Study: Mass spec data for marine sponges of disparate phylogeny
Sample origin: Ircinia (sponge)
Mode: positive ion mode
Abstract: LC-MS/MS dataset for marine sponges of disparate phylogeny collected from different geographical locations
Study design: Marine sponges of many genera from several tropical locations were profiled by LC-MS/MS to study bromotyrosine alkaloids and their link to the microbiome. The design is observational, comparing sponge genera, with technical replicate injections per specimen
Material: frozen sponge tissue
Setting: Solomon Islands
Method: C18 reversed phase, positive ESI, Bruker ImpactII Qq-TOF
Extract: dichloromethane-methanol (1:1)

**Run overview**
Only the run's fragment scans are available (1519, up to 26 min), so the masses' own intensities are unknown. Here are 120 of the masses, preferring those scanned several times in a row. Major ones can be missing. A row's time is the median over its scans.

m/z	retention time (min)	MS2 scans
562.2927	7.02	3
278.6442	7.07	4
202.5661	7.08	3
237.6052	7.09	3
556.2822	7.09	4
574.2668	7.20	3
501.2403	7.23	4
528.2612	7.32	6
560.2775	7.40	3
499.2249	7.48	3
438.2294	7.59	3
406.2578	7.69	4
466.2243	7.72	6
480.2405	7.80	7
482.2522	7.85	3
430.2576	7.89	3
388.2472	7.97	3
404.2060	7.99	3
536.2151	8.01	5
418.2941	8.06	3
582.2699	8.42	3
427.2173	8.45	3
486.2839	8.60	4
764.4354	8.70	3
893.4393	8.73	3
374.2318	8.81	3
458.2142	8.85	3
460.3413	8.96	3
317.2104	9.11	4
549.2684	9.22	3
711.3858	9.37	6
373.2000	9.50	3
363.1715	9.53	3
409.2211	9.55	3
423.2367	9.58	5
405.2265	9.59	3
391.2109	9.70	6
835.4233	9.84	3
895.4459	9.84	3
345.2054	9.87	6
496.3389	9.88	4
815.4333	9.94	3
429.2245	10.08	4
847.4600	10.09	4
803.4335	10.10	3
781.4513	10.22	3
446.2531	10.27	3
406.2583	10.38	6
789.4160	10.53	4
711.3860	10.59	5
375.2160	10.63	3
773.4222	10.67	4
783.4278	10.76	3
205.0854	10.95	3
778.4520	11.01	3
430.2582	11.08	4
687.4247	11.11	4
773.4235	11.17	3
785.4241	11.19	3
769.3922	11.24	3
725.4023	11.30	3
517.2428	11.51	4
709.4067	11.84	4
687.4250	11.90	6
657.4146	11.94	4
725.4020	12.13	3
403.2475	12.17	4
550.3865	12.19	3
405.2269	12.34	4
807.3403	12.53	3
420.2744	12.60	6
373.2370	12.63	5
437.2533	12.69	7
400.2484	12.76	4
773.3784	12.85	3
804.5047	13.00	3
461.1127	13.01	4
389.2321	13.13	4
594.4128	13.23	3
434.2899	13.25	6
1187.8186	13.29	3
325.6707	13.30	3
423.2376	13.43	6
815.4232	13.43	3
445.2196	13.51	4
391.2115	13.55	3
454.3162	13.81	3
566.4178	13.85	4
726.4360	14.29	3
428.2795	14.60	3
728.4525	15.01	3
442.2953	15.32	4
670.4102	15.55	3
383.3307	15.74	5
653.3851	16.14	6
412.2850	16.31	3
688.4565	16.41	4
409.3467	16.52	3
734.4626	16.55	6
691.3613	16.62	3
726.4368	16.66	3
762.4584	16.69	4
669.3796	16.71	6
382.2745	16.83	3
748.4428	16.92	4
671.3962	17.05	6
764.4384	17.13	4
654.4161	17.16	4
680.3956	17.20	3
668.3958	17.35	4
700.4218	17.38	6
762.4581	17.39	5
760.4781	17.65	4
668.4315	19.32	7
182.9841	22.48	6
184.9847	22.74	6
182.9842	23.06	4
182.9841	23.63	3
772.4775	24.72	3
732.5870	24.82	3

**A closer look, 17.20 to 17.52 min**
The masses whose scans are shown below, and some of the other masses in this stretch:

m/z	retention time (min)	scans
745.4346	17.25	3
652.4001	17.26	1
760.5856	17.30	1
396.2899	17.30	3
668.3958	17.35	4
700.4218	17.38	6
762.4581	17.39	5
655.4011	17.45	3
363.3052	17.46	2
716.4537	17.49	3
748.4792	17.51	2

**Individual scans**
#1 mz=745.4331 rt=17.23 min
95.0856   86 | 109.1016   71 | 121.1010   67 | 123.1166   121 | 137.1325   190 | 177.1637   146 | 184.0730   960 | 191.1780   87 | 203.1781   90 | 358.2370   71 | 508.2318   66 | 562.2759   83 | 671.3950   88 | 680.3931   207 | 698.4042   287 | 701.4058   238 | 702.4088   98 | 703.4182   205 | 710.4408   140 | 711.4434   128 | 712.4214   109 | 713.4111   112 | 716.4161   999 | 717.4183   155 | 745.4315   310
Neutral losses: CH4O to 713.4111, H2S to 711.4434, C2H2O to 703.4182. Low-mass fragments fit 123.1166 C9H15+, 121.1010 C9H13+, 109.1016 C8H13+, 95.0856 C7H11+.

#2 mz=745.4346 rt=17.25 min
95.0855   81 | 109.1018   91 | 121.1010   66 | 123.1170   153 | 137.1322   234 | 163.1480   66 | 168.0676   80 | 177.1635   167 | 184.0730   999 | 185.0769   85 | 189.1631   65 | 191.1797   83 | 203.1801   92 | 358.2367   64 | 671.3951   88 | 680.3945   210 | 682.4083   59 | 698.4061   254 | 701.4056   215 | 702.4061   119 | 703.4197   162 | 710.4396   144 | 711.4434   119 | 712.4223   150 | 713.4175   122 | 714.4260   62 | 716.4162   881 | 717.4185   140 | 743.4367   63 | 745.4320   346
Neutral losses: H2S to 711.4434, C2H2O to 703.4197. Low-mass fragments fit 163.1480 C12H19+, 123.1170 C9H15+, 121.1010 C9H13+, 109.1018 C8H13+, 95.0855 C7H11+.

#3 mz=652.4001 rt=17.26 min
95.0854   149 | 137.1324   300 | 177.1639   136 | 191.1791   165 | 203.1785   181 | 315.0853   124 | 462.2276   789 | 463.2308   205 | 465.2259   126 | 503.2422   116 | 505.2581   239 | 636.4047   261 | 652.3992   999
Low-mass fragments fit 95.0854 C7H11+.

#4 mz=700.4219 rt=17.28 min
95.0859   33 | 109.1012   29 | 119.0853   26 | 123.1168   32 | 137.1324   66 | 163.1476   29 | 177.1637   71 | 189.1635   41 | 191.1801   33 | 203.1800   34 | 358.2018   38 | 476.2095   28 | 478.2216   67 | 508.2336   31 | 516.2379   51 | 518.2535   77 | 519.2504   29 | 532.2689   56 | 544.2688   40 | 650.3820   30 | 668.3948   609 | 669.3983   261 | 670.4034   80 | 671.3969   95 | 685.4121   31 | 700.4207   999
Neutral losses: CH4O to 668.3948. Formula candidates: C43H58NO7+, score 0.55. If right, neutral C43H57NO7, [M+H]+. Assuming C43H58NO7+: assigned ions: 671.3969 C42H55O7+, 668.3948 C42H54NO6+, 650.3820 C42H52NO5+, 544.2688 C33H38NO6+, 532.2689 C32H38NO6+, 518.2535 C31H36NO6+, 516.2379 C31H34NO6+, 508.2336 C29H34NO7+, 478.2216 C28H32NO6+, 476.2095 C28H30NO6+, 358.2018 C21H28NO4+, 203.1800 C15H23+, 191.1801 C14H23+, 189.1635 C14H21+, 163.1476 C12H19+, 123.1168 C9H15+, 119.0853 C9H11+, 109.1012 C8H13+, 95.0859 C7H11+.

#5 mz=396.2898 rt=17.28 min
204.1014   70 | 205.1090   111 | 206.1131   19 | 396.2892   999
Tentative composition C26H38NO2+. (p = 0.56).
Peak formulas, by exact mass: 396.2892: C26H38NO2+ (precursor); 204.1014: C12H14NO2+

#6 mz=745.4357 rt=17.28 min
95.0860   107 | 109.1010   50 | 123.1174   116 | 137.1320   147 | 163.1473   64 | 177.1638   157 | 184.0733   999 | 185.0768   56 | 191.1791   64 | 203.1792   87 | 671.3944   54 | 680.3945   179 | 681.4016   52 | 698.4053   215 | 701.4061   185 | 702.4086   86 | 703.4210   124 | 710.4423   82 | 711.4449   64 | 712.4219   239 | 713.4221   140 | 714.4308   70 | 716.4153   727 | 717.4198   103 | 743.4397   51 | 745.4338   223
Neutral losses: C2H2O to 703.4210. Low-mass fragments fit 123.1174 C9H15+, 109.1010 C8H13+, 95.0860 C7H11+.

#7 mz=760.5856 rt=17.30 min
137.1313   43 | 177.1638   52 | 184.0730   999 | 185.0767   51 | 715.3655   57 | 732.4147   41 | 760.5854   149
phosphatidylcholine; PC 34:1; C42H82NO8P; [M+H]+.
Peak formulas, by exact mass: 760.5854: C42H83NO8P+ (precursor); 184.0730: C5H15NO4P+

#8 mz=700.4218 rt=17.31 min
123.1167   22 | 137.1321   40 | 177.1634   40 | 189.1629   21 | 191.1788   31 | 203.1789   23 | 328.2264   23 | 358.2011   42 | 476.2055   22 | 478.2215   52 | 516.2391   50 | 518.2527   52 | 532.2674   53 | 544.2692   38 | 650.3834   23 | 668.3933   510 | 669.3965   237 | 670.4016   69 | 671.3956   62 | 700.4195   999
Neutral losses: CH4O to 668.3933. Formula candidates: C43H58NO7+, score 0.55. If right, neutral C43H57NO7, [M+H]+. Assuming C43H58NO7+: peaks explained: 671.3956 C42H55O7+, 668.3933 C42H54NO6+, 650.3834 C42H52NO5+, 544.2692 C33H38NO6+, 532.2674 C32H38NO6+, 518.2527 C31H36NO6+, 516.2391 C31H34NO6+, 478.2215 C28H32NO6+, 476.2055 C28H30NO6+, 358.2011 C21H28NO4+, 328.2264 C21H30NO2+, 203.1789 C15H23+, 191.1788 C14H23+, 189.1629 C14H21+, 123.1167 C9H15+.

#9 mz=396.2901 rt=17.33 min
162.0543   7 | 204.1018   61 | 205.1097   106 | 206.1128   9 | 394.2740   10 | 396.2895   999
Tentative composition C26H38NO2+. (p = 0.56).
Peak formulas, by exact mass: 396.2895: C26H38NO2+ (precursor); 204.1018: C12H14NO2+; 162.0543: C9H8NO2+

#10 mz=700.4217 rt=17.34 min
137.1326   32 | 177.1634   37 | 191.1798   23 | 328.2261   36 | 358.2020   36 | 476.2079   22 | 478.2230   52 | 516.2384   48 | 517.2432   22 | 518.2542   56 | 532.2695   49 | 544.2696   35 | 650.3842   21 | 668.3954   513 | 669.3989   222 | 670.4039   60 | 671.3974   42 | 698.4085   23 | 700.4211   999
Neutral losses: CH4O to 668.3954. Formula candidates: C43H58NO7+, score 0.56. If right, neutral C43H57NO7, [M+H]+. Assuming C43H58NO7+: peaks explained: 671.3974 C42H55O7+, 668.3954 C42H54NO6+, 650.3842 C42H52NO5+, 544.2696 C33H38NO6+, 532.2695 C32H38NO6+, 518.2542 C31H36NO6+, 516.2384 C31H34NO6+, 478.2230 C28H32NO6+, 476.2079 C28H30NO6+, 358.2020 C21H28NO4+, 328.2261 C21H30NO2+, 191.1798 C14H23+.

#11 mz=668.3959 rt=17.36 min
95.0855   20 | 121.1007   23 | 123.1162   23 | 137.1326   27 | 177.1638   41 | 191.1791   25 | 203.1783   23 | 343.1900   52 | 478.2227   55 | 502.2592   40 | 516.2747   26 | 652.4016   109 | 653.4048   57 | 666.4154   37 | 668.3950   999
Low-mass fragments fit 121.1007 C9H13+, 95.0855 C7H11+.

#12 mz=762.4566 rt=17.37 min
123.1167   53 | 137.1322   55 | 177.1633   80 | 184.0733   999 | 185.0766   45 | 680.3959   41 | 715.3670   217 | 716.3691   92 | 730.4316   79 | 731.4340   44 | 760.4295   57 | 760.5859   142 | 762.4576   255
Low-mass fragments fit 123.1167 C9H15+.

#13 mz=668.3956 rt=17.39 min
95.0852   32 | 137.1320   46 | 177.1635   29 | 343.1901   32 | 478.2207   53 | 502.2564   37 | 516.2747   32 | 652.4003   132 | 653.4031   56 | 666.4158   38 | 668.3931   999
Low-mass fragments fit 95.0852 C7H11+.

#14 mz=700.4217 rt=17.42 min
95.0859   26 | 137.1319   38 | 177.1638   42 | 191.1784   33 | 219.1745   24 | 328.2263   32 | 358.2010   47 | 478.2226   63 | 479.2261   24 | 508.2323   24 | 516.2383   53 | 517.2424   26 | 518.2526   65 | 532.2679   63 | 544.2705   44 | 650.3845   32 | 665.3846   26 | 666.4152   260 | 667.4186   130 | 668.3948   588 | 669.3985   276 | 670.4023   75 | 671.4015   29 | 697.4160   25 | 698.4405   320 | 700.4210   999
Neutral losses: CH4O to 668.3948.

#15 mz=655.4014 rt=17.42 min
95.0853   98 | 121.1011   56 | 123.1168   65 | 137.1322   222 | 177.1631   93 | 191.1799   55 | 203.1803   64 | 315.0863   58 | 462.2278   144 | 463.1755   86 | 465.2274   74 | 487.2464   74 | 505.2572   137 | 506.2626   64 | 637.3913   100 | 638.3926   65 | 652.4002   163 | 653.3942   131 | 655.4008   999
C42H55O6+; most likely C42H54O6 as [M+H]+. No structure assigned. This scan alone may not settle the call. (p = 0.88).
Possible structures for C42H54O6 [M+H]+ (probability): C=C1CCCC2C1(C)CCC(C)C2(C)CC1=C(O)c2c(oc3c(CC4(C)C(C)CCC5(C)C(=C)CCCC54)c(O)c(O)cc23)C(=O)C1=O (9%); C=C1CCCC2C1(C)CCC(C)C2(C)CC1=C(O)C(C2=CC(=O)C(=O)C(CC3(C)C(C)CCC4(C)C(=C)CCCC43)=C2O)=CC(=O)C1=O (3%); other (88%)
Peak formulas, by exact mass: 637.3913: C42H53O5+ (loss of H2O); 505.2572: C31H37O6+; 487.2464: C31H35O5+; 465.2274: C28H33O6+; 315.0863: C17H15O6+; 203.1803: C15H23+; 191.1799: C14H23+; 123.1168: C9H15+; 121.1011: C9H13+; 95.0853: C7H11+

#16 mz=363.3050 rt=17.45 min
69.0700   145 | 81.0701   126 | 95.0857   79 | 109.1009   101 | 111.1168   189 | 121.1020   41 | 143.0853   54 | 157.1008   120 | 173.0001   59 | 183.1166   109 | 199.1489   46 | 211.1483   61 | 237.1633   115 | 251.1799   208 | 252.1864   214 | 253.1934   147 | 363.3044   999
The ion is C27H39+. (p = 0.95).
Peak formulas, by exact mass: 363.3044: C27H39+ (precursor); 253.1934: C19H25+; 251.1799: C19H23+; 237.1633: C18H21+; 211.1483: C16H19+; 199.1489: C15H19+; 183.1166: C14H15+; 157.1008: C12H13+; 143.0853: C11H11+; 121.1020: C9H13+; 111.1168: C8H15+; 109.1009: C8H13+; 95.0857: C7H11+; 81.0701: C6H9+; 69.0700: C5H9+

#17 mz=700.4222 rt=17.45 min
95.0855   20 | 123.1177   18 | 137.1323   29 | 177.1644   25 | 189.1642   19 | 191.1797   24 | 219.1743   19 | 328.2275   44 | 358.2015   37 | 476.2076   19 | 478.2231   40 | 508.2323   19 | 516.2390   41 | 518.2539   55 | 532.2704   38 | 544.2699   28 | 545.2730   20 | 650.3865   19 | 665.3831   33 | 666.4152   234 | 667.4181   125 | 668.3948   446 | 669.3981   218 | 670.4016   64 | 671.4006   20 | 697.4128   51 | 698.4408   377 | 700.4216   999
Neutral losses: CH4O to 668.3948.

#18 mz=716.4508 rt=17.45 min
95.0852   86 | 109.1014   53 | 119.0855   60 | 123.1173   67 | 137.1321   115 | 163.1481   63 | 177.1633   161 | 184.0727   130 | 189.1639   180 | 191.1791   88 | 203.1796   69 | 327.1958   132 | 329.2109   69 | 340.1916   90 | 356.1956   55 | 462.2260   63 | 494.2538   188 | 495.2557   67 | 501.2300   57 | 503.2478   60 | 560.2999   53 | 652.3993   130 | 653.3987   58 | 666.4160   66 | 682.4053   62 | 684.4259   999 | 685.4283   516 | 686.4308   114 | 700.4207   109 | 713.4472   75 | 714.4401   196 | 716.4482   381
Neutral losses: CH4O to 684.4259. Low-mass fragments fit 163.1481 C12H19+, 123.1173 C9H15+, 119.0855 C9H11+, 109.1014 C8H13+, 95.0852 C7H11+. Formula candidates: C44H62NO7+, score 0.11.

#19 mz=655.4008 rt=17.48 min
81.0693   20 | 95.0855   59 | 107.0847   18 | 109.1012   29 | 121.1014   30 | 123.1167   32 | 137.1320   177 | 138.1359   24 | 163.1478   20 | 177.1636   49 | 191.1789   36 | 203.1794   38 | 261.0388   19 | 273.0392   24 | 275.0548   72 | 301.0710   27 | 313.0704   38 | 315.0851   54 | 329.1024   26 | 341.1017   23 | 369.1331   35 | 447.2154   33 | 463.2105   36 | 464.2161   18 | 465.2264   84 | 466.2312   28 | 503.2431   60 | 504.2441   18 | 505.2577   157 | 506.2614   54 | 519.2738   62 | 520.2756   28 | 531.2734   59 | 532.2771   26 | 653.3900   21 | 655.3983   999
C42H55O6+; most likely C42H54O6 as [M+H]+. No structure assigned. (p = 0.96).
Possible structures for C42H54O6 [M+H]+ (probability): C=C1CCCC2C1(C)CCC(C)C2(C)CC1=C(O)c2c(oc3c(CC4(C)C(C)CCC5(C)C(=C)CCCC54)c(O)c(O)cc23)C(=O)C1=O (11%); C=C1CCCC2C1(C)CCC(C)C2(C)CC1=C(O)C(C2=CC(=O)C(=O)C(CC3(C)C(C)CCC4(C)C(=C)CCCC43)=C2O)=CC(=O)C1=O (4%); other (85%)
Peak formulas, by exact mass: 655.3983: C42H55O6+ (precursor); 531.2734: C33H39O6+; 519.2738: C32H39O6+; 505.2577: C31H37O6+; 503.2431: C31H35O6+; 465.2264: C28H33O6+; 463.2105: C28H31O6+; 447.2154: C28H31O5+; 369.1331: C21H21O6+; 341.1017: C19H17O6+; 329.1024: C18H17O6+; 315.0851: C17H15O6+; 313.0704: C17H13O6+; 301.0710: C16H13O6+; 275.0548: C14H11O6+; 273.0392: C14H9O6+; 261.0388: C13H9O6+; 203.1794: C15H23+; 191.1789: C14H23+; 163.1478: C12H19+; 123.1167: C9H15+; 121.1014: C9H13+; 109.1012: C8H13+; 107.0847: C8H11+; 95.0855: C7H11+; 81.0693: C6H9+

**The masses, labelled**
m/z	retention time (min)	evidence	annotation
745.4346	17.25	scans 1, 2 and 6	unlabelled
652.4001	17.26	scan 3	unlabelled
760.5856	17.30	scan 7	PC 34:1, C42H82NO8P [M+H]+
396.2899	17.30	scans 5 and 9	tentatively C26H38NO2+
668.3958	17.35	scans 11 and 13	unlabelled
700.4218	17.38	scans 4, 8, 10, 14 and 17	unlabelled
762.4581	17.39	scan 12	unlabelled
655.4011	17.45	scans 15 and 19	probably C42H54O6 [M+H]+
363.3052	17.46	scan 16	C27H39+
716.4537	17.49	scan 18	unlabelled
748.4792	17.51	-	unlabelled